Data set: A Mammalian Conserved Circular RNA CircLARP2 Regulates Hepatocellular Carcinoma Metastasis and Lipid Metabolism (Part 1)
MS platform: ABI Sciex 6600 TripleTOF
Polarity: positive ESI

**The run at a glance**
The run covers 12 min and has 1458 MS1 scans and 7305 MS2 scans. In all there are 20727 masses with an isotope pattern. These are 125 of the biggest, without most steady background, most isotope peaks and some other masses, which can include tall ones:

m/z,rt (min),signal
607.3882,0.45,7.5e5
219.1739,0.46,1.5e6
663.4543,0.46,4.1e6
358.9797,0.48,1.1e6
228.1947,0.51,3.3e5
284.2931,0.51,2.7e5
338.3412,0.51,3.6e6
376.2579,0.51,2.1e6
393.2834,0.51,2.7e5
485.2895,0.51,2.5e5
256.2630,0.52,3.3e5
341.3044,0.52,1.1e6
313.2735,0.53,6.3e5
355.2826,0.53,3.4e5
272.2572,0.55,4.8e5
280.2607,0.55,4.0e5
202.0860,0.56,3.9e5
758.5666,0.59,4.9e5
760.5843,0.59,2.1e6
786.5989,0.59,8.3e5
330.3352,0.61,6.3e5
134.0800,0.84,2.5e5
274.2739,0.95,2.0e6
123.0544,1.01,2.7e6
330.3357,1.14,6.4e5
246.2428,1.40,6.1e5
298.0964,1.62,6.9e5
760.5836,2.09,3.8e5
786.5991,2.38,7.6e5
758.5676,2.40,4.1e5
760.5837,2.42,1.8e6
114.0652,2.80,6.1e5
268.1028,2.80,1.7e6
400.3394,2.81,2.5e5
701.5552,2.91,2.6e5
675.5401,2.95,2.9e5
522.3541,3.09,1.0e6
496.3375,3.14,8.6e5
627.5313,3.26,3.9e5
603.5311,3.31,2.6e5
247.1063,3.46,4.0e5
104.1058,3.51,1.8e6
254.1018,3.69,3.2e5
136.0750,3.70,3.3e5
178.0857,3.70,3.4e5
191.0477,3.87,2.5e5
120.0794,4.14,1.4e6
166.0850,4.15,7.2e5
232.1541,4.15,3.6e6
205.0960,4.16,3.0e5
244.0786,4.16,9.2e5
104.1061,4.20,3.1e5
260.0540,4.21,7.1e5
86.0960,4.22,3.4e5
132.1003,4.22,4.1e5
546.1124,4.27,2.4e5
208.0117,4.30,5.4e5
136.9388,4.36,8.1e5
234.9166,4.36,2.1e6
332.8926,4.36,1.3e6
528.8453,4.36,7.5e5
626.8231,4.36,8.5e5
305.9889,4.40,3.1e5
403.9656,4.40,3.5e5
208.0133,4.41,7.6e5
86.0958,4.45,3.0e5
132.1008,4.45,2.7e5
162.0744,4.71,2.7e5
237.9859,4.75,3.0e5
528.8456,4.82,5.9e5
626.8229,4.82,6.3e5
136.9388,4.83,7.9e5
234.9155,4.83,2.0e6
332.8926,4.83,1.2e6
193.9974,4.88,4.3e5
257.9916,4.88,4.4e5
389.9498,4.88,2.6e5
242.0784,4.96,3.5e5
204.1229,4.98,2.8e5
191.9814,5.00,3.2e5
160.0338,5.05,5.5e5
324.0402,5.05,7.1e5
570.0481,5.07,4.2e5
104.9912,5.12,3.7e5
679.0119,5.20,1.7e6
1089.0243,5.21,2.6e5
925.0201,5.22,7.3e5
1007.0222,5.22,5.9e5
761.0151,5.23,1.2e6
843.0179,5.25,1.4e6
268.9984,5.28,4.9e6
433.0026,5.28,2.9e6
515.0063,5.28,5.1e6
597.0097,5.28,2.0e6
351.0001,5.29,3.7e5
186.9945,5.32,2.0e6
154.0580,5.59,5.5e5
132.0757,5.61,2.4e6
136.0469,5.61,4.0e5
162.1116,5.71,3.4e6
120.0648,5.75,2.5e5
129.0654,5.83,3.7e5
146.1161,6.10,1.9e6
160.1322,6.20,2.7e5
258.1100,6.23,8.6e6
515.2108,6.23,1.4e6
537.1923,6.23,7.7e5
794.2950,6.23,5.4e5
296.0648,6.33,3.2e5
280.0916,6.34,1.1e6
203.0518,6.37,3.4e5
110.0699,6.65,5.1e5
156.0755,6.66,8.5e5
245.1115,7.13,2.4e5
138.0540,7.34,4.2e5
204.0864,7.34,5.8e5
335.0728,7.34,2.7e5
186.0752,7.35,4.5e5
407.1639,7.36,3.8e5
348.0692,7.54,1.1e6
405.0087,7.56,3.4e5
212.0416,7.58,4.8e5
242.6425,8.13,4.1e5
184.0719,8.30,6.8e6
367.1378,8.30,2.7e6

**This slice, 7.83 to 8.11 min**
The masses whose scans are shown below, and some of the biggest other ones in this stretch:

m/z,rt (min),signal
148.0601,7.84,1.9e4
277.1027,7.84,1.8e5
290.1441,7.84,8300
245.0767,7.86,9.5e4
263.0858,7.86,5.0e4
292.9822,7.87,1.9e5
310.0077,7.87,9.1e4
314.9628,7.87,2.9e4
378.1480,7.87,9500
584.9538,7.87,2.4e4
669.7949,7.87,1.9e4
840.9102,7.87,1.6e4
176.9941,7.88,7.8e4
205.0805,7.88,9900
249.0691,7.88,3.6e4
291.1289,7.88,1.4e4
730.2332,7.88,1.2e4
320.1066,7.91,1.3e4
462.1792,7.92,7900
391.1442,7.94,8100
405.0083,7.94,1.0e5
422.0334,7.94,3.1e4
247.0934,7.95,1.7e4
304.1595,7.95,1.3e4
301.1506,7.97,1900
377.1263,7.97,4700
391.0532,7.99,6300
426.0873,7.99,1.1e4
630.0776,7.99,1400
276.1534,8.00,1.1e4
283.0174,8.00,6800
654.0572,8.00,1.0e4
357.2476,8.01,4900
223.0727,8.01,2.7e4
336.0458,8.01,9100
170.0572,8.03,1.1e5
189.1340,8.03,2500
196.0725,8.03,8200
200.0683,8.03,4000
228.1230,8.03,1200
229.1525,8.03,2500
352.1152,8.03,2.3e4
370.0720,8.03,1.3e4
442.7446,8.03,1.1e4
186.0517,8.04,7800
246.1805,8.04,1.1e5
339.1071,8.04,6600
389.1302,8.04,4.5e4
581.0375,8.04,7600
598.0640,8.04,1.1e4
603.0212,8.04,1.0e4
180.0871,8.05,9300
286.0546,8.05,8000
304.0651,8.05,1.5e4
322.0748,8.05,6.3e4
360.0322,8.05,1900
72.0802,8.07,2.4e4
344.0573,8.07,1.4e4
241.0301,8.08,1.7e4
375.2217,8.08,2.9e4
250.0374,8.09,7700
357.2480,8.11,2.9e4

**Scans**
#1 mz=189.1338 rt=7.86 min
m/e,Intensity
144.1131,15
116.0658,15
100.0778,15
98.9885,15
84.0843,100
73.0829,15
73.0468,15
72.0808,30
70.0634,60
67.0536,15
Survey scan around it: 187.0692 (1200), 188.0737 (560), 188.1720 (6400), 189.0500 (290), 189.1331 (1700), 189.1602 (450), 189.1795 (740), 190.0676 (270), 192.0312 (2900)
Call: Ion formula probably C7H17N4O2+. This scan alone may not settle the call. Much of the strong signal is not assigned to this ion. The spectrum may be mixed.

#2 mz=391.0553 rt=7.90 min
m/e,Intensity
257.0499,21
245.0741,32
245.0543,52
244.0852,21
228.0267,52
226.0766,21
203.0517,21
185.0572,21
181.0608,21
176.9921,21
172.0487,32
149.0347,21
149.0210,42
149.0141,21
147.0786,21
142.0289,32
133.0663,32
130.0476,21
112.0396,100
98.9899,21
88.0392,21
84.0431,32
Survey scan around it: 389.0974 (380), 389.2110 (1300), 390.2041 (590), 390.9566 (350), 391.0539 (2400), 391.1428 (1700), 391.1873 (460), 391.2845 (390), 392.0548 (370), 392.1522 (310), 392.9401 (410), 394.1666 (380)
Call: Ranked ion formulas (unconfirmed): C12H15N4O9S+ 0.22. Fragments with one fitting formula: 112.0396 C5H6NO2+, 88.0392 C3H6NO2+. The spectrum may be mixed.

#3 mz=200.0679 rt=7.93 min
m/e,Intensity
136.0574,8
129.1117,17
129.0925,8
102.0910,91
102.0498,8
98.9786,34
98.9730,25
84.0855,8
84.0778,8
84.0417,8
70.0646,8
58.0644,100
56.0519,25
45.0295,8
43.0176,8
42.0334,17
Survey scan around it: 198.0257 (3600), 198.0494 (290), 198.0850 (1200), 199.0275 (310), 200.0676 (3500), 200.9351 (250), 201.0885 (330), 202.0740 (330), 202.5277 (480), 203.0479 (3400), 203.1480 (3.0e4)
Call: Ion formula probably C5H15NO5P+. This spectrum alone may not be enough to confirm it.
Structure candidates for C5H14NO5P [M+H]+, most likely first:
2-[2-hydroxyethyl(methyl)amino]ethyl dihydrogen phosphate, CN(CCO)CCOP(=O)(O)O (in silico) (12%)
not listed (88%)
Peaks:
42.0334 C2H4N+
43.0176 C2H3O+
58.0644 C3H8N+
70.0646 C4H8N+
102.0910 C5H12NO+ (H3PO4 lost)

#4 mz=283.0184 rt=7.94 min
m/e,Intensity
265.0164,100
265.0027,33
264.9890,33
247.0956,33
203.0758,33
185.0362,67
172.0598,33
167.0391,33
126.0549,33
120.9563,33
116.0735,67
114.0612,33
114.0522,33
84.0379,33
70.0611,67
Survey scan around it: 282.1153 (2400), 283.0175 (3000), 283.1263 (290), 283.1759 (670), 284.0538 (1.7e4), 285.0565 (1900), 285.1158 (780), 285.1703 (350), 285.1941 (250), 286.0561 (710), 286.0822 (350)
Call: The ion is C6H13NaO9P+. This scan alone may not settle the call. Much of the strong signal is not assigned to this ion.

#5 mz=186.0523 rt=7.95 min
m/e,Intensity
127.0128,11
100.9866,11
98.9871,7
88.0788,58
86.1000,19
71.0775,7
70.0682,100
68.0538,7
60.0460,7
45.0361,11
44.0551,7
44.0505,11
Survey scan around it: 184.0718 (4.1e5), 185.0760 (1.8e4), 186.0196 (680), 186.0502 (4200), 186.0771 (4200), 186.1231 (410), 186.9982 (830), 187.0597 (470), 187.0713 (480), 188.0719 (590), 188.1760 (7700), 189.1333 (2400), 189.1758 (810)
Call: The ion is C4H13NO5P+. This scan alone may not settle the call. Much of the strong signal is not assigned to this ion. The spectrum may be mixed.

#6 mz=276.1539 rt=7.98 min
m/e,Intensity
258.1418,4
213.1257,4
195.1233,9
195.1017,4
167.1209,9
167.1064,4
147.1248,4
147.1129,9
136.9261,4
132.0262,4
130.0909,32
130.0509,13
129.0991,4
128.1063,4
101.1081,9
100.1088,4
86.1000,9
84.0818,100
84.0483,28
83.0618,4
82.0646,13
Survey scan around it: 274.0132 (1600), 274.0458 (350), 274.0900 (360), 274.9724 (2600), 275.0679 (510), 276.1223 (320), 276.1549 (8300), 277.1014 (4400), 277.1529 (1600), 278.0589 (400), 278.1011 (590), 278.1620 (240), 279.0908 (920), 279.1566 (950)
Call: Likely NC(CCCCNC(=O)CCC(N)C(=O)O)C(=O)O or a close isomer (C11H21N3O5, [M+H]+). Class: Carboxylic acids and derivatives.
Structure candidates for C11H21N3O5 [M+H]+, most likely first:
NC(CCCCNC(=O)CCC(N)C(=O)O)C(=O)O (35%)
gamma-Glutamyllysine, NCCCCC(NC(=O)CCC(N)C(=O)O)C(=O)O (20%)
not listed (45%)
Peaks:
82.0646 C5H8N+
84.0818 C5H10N+
101.1081 C5H13N2+
128.1063 C7H14NO+
130.0509 C5H8NO3+
147.1129 C6H15N2O2+
167.1064 C10H15O2+
195.1233 C8H19O5+ (C3H3N3 lost)

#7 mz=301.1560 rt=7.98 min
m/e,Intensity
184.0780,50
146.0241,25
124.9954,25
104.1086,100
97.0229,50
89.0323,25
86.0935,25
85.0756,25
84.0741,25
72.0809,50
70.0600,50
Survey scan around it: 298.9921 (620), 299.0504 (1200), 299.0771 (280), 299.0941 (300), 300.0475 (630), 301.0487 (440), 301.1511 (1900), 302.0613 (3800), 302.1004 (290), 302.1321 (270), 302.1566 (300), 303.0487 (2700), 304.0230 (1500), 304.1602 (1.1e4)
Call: Fragments with one fitting formula: 85.0756 C4H9N2+, 72.0809 C4H10N+.

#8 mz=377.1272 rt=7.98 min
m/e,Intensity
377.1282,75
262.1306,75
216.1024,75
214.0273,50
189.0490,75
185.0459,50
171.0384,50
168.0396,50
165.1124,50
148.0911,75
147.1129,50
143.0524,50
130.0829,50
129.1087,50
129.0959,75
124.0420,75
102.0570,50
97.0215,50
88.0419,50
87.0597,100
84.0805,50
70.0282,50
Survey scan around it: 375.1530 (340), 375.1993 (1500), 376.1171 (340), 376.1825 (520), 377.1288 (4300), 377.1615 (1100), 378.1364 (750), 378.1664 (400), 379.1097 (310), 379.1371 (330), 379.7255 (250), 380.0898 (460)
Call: Fragments with one fitting formula: 171.0384 C6H7N2O4+, 84.0805 C5H10N+, 70.0282 C3H4NO+. Possible markers: 84.0805 (lysine or pipecolate immonium).

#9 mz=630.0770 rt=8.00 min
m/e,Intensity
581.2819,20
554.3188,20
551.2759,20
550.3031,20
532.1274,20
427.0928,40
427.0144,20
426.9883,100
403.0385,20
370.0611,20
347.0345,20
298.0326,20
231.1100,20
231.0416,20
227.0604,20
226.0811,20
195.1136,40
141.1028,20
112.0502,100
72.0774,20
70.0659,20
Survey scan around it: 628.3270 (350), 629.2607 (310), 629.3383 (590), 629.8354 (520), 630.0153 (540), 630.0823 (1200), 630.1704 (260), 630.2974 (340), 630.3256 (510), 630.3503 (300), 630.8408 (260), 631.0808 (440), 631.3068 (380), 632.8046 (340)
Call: Fragments with one fitting formula: 141.1028 C7H13N2O+, 70.0659 C4H8N+. Possible markers: 70.0659 (proline immonium). The spectrum may be mixed.

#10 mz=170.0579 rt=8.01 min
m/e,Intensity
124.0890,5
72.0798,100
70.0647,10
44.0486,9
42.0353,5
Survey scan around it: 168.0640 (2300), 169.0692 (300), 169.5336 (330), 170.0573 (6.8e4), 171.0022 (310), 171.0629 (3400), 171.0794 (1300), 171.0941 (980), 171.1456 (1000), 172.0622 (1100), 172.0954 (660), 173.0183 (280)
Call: [M+H]+ of C4H12NO4P, probably Demanyl phosphate, CN(C)CCOP(=O)(O)O. Class: Organic phosphoric acids and derivatives.
Structure candidates for C4H12NO4P [M+H]+, most likely first:
Demanyl phosphate, CN(C)CCOP(=O)(O)O (79%)
not listed (21%)
Peaks:
44.0486 C2H6N+
70.0647 C4H8N+
72.0798 C4H10N+ (*CCN(C)C)

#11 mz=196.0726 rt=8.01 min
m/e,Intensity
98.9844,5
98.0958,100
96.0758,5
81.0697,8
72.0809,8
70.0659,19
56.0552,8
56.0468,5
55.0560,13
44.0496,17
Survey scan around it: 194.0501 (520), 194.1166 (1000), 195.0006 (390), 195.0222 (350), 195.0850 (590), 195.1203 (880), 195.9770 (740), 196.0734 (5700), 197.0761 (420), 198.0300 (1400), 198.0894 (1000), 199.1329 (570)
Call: Ion C6H15NO4P+, likely [M+H]+ of C6H14NO4P; structure open.
Peaks:
44.0496 C2H6N+
70.0659 C4H8N+
72.0809 C4H10N+
81.0697 C6H9+
98.0958 C6H12N+ (H3PO4 lost)
98.9844 H4O4P+ (C6H11N lost)

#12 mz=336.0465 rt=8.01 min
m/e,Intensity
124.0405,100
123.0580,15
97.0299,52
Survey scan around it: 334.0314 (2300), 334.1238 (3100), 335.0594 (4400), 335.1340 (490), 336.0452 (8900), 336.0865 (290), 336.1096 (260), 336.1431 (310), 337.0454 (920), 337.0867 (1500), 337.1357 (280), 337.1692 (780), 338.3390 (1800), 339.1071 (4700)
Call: [M+H]+ of C11H14NO9P, probably nicotinate mononucleotide, O=C([O-])c1ccc[n+](C2OC(COP(=O)(O)O)C(O)C2O)c1.
Structure candidates for C11H14NO9P [M+H]+, most likely first:
nicotinate mononucleotide, O=C([O-])c1ccc[n+](C2OC(COP(=O)(O)O)C(O)C2O)c1 (85%)
O=C(O)c1cccc[n+]1C1OC(COP(=O)([O-])O)C(O)C1O (5%)
O=C(OC1OC(COP(=O)(O)O)C(O)C1O)c1cccnc1 (5%)
not listed (5%)
Peaks:
124.0405 C6H6NO2+ (*[n+]1cccc(C(=O)[O-])c1)

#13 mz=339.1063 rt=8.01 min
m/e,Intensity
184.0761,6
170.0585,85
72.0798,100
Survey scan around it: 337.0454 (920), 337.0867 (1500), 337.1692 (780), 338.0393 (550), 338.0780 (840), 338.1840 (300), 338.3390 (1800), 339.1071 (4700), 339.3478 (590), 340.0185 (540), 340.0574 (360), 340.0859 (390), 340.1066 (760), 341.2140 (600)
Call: Elutes with scan 10, and together they fit one molecule, C4H12NO4P, as [M+H]+ there and [2M+H]+ here. Tentatively Demanyl phosphate, CN(C)CCOP(=O)(O)O (C4H12NO4P, [2M+H]+). This ion alone may not settle the call.
Peaks:
72.0798 C4H10N+
170.0585 C4H13NO4P+

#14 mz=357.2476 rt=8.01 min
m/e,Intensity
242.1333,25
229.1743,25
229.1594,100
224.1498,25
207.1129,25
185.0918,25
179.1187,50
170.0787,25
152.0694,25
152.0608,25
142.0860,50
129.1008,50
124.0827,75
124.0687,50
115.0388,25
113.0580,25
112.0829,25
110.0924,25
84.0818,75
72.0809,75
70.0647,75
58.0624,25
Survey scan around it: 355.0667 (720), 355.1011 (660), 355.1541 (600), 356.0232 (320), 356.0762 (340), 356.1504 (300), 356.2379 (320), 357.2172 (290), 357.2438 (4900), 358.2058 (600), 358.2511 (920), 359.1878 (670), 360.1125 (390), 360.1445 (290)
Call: Ion formula probably C17H33N4O4+. This spectrum alone may not be enough to confirm it.
Peaks:
70.0647 C4H8N+
72.0809 C4H10N+
84.0818 C5H10N+
115.0388 C5H7O3+
129.1008 C6H13N2O+
142.0860 C7H12NO2+
152.0694 C8H10NO2+
179.1187 C10H15N2O+
185.0918 C8H13N2O3+

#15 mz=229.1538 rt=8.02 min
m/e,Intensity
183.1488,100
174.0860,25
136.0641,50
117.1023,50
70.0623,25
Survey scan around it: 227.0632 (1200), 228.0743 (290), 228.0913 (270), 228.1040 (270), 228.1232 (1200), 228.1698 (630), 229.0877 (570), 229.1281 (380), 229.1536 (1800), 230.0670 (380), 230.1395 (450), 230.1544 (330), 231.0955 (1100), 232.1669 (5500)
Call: Ion formula probably C11H21N2O3+. Class: Carboxylic acids and derivatives.
Peaks:
117.1023 C5H13N2O+
183.1488 C10H19N2O+ (CH2O2 lost)

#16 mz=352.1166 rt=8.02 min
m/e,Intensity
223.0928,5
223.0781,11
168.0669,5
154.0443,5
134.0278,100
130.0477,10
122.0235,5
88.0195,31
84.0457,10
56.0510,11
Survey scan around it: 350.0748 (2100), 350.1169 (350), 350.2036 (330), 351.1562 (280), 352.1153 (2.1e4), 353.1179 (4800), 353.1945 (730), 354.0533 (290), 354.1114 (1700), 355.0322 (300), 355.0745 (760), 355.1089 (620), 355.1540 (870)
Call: Ion C12H22N3O7S+, likely [M+H]+ of C12H21N3O7S; structure open.
Structure candidates for C12H21N3O7S [M+H]+, most likely first:
NC(CCC(=O)NC(CCSCC(N)C(=O)O)C(=O)O)C(=O)O (in silico) (9%)
NC(CCSCC(NC(=O)CCC(N)C(=O)O)C(=O)O)C(=O)O (in silico) (5%)
not listed (86%)
Peaks:
122.0235 C6H4NO2+
134.0278 C4H8NO2S+
223.0928 C7H15N2O6+

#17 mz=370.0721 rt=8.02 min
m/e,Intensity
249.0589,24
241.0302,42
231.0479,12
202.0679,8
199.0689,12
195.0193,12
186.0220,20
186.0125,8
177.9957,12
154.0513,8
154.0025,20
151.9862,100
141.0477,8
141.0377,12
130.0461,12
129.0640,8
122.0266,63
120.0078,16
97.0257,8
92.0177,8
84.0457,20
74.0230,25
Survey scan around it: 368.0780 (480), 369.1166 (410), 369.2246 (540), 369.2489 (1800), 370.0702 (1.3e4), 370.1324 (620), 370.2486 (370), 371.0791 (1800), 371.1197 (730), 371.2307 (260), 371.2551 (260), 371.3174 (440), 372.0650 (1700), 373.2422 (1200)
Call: Tentatively NC(CCC(=O)NC(CSSCC(N)C(=O)O)C(=O)O)C(=O)O (C11H19N3O7S2, [M+H]+). Class: Carboxylic acids and derivatives.
Structure candidates for C11H19N3O7S2 [M+H]+, most likely first:
NC(CCC(=O)NC(CSSCC(N)C(=O)O)C(=O)O)C(=O)O (58%)
not listed (42%)
Peaks:
74.0230 C2H4NO2+
92.0177 C2H6NOS+
122.0266 C3H8NO2S+
141.0477 C6H9N2S+
186.0220 C7H8NO3S+
202.0679 C3H12N3O7+
241.0302 C6H13N2O4S2+

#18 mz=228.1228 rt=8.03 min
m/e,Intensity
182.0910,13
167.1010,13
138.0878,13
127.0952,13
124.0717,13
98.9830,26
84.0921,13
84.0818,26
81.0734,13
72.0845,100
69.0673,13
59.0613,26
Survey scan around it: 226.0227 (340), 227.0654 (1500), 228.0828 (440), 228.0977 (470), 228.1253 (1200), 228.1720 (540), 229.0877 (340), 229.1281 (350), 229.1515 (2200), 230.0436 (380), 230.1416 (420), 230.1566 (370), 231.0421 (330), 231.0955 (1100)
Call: Fragments with one fitting formula: 84.0818 C5H10N+, 59.0613 C2H7N2+. Possible markers: 84.0818 (lysine or pipecolate immonium). The spectrum may be mixed.

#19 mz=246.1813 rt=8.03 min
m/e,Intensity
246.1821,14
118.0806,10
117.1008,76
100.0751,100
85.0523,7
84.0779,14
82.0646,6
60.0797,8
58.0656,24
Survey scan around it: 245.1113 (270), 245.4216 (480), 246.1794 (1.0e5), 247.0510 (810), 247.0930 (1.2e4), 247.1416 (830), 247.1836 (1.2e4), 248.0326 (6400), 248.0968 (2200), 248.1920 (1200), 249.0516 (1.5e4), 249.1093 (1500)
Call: The ion is C11H24N3O3+. Class: Carboxylic acids and derivatives.
Structure candidates for C11H24N3O3 [M]+, most likely first:
C[N+](C)(C)CC(=O)NCCCCC(N)C(=O)O (22%)
C[N+](C)(C)CC(=O)NC(CCCCN)C(=O)O (in silico) (12%)
not listed (66%)
Peaks:
58.0656 C3H8N+
60.0797 C3H10N+
82.0646 C5H8N+
100.0751 C5H10NO+
117.1008 C5H13N2O+
246.1821 C11H24N3O3+ precursor

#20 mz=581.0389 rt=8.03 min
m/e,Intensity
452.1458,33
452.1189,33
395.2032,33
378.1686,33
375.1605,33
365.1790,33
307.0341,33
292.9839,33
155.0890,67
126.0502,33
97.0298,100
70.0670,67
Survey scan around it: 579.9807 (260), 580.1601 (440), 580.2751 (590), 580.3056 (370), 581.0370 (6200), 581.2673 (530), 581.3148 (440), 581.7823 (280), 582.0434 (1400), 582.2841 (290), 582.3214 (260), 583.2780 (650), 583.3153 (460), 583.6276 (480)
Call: The ion is C15H23N2O18P2+. This scan alone may not settle the call.

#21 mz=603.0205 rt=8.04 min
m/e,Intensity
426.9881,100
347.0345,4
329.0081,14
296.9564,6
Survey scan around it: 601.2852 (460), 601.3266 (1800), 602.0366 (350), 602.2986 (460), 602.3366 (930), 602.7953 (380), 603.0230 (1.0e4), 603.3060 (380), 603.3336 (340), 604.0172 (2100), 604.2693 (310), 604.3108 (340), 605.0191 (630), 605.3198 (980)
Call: Tentatively Uridine 5'-diphosphoglucuronic acid, O=C(O)C1OC(OP(=O)(O)OP(=O)(O)OCC2OC(n3ccc(=O)[nH]c3=O)C(O)C2O)C(O)C(O)C1O or a related isomer (C15H22N2O18P2, [M+Na]+). Class: Pyrimidine nucleotides.

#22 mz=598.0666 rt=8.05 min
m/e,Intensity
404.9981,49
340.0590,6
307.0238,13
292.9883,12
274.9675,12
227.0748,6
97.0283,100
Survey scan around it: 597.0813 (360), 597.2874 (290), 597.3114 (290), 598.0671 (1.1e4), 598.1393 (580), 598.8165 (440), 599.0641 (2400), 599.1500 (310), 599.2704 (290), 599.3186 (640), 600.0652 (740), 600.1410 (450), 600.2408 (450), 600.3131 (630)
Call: Comes out with scan 21, and the two masses fit one molecule, C15H22N2O18P2, as [M+Na]+ there and [M+NH4]+ here. Tentatively Uridine 5'-diphosphoglucuronic acid, O=C(O)C1OC(OP(=O)(O)OP(=O)(O)OCC2OC(n3ccc(=O)[nH]c3=O)C(O)C2O)C(O)C(O)C1O or a related isomer (C15H22N2O18P2, [M+NH4]+).
Structure candidates for C15H22N2O18P2 [M+NH4]+, most likely first:
Uridine 5'-diphosphoglucuronic acid, O=C(O)C1OC(OP(=O)(O)OP(=O)(O)OCC2OC(n3ccc(=O)[nH]c3=O)C(O)C2O)C(O)C(O)C1O (10%)
not listed (90%)
Peaks:
97.0283 C5H5O2+

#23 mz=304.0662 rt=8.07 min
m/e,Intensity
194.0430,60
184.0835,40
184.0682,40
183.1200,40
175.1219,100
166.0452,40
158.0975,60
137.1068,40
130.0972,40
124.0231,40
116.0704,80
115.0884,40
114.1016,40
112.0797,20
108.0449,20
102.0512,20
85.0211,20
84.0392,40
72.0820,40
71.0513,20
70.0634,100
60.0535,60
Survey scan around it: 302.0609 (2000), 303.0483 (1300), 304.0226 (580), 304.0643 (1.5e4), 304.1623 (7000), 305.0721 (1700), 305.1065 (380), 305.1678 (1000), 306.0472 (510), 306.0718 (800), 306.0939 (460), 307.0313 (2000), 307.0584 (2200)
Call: The ion is C11H14NO9+. This ion alone may not settle the call. Much of the strong signal is not assigned to this ion.

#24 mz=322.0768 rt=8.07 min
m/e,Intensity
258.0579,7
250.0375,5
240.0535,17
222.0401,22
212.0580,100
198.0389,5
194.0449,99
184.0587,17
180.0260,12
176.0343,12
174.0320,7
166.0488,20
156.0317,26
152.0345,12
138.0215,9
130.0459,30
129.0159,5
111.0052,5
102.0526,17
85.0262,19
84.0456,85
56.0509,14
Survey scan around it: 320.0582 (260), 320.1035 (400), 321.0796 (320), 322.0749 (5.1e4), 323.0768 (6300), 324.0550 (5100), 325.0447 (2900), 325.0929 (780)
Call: Ion C11H16NO10+, likely [M+H]+ of C11H15NO10; structure open. Class: Carboxylic acids and derivatives.
Peaks:
84.0456 C4H6NO+
152.0345 C7H6NO3+
166.0488 C8H8NO3+
176.0343 C9H6NO3+
184.0587 C8H10NO4+
194.0449 C9H8NO4+
198.0389 C8H8NO5+
222.0401 C10H8NO5+

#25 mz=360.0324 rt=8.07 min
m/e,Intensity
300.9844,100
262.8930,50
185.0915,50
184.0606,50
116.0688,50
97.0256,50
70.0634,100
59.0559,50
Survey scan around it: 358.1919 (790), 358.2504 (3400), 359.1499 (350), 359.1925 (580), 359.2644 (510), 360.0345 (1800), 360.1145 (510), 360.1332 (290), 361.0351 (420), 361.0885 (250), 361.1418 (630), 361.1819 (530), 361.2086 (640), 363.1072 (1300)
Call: Appears at about the same time as scan 24, and together they fit one molecule, C11H15NO10, as [M+H]+ there and [M+K]+ here. The ion is then C11H15KNO10+.

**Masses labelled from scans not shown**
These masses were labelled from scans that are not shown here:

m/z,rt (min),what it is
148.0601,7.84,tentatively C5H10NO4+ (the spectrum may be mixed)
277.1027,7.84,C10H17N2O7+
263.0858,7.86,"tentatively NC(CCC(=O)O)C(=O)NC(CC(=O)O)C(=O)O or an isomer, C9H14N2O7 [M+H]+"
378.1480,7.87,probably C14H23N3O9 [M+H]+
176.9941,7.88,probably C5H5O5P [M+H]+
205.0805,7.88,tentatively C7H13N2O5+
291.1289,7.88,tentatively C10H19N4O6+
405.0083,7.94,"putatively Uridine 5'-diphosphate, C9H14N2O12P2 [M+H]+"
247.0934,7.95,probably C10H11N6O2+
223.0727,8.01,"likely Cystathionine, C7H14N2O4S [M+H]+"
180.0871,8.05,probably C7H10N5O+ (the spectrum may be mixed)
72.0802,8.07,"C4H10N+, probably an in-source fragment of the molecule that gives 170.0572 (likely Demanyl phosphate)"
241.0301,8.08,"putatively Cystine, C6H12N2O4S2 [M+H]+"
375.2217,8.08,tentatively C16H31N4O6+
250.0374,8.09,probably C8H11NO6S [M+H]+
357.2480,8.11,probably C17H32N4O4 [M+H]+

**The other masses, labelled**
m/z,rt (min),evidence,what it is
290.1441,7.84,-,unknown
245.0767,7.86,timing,probably [M+H-H2O]+ of the molecule that gives 263.0858 (tentatively NC(CCC(=O)O)C(=O)NC(CC(=O)O)C(=O)O or an isomer)
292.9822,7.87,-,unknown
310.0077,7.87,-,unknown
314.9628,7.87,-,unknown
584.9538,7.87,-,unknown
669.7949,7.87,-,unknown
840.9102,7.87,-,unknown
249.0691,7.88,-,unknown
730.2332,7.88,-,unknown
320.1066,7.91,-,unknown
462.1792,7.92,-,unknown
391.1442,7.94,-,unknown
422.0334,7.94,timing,probably [M+NH4]+ of the molecule that gives 405.0083 (putatively Uridine 5'-diphosphate)
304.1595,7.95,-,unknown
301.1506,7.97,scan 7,unknown
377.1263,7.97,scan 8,unknown
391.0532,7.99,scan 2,unknown
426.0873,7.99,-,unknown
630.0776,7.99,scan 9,unknown
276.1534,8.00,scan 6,"likely NC(CCCCNC(=O)CCC(N)C(=O)O)C(=O)O or an isomer, C11H21N3O5 [M+H]+"
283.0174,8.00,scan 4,probably C6H13NaO9P+ (the spectrum may be mixed)
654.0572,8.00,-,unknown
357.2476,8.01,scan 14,tentatively C17H33N4O4+
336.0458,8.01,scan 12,"likely nicotinate mononucleotide, C11H14NO9P [M+H]+"
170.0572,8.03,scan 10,"likely Demanyl phosphate, C4H12NO4P [M+H]+"
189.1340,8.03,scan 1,tentatively C7H17N4O2+ (the spectrum may be mixed)
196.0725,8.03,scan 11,probably C6H14NO4P [M+H]+
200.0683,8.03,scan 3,tentatively C5H15NO5P+
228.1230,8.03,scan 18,unknown
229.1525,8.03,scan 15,tentatively C11H21N2O3+
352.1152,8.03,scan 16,probably C12H21N3O7S [M+H]+
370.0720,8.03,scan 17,"tentatively NC(CCC(=O)NC(CSSCC(N)C(=O)O)C(=O)O)C(=O)O, C11H19N3O7S2 [M+H]+"
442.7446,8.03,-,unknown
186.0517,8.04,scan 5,probably C4H13NO5P+ (the spectrum may be mixed)
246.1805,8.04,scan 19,C11H24N3O3+
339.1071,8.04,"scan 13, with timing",probably [2M+H]+ of the molecule that gives 170.0572 (likely Demanyl phosphate)
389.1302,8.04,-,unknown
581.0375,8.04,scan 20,probably C15H23N2O18P2+
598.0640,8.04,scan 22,"tentatively Uridine 5'-diphosphoglucuronic acid or an isomer, C15H22N2O18P2 [M+NH4]+"
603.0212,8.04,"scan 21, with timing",probably [M+Na]+ of the molecule that gives 598.0640 (tentatively Uridine 5'-diphosphoglucuronic acid or an isomer)
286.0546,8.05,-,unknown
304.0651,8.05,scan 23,probably C11H14NO9+ (the spectrum may be mixed)
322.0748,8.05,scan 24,probably C11H15NO10 [M+H]+
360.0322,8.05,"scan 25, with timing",probably [M+K]+ of the molecule that gives 322.0748 (C11H15NO10)
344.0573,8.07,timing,probably [M+Na]+ of the molecule that gives 322.0748 (C11H15NO10)

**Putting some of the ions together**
- At 7.86 min, 2 masses probably come from one molecule, tentatively NC(CCC(=O)O)C(=O)NC(CC(=O)O)C(=O)O or an isomer (C9H14N2O7): 263.0858 [M+H]+ and 245.0767 [M+H-H2O]+.
- At 7.94 min, 2 masses probably come from one molecule, putatively Uridine 5'-diphosphate (C9H14N2O12P2): 405.0083 [M+H]+ and 422.0334 [M+NH4]+.
- At 8.03 min, 3 masses probably come from one molecule, likely Demanyl phosphate (C4H12NO4P): 170.0572 [M+H]+, 339.1071 [2M+H]+ and 72.0802 fragment.
- At 8.04 min, 2 masses probably come from one molecule, tentatively Uridine 5'-diphosphoglucuronic acid or an isomer (C15H22N2O18P2): 598.0640 [M+NH4]+ and 603.0212 [M+Na]+.
- At 8.05 min, 3 masses probably come from one molecule, C11H15NO10: 322.0748 [M+H]+, 344.0573 [M+Na]+ and 360.0322 [M+K]+.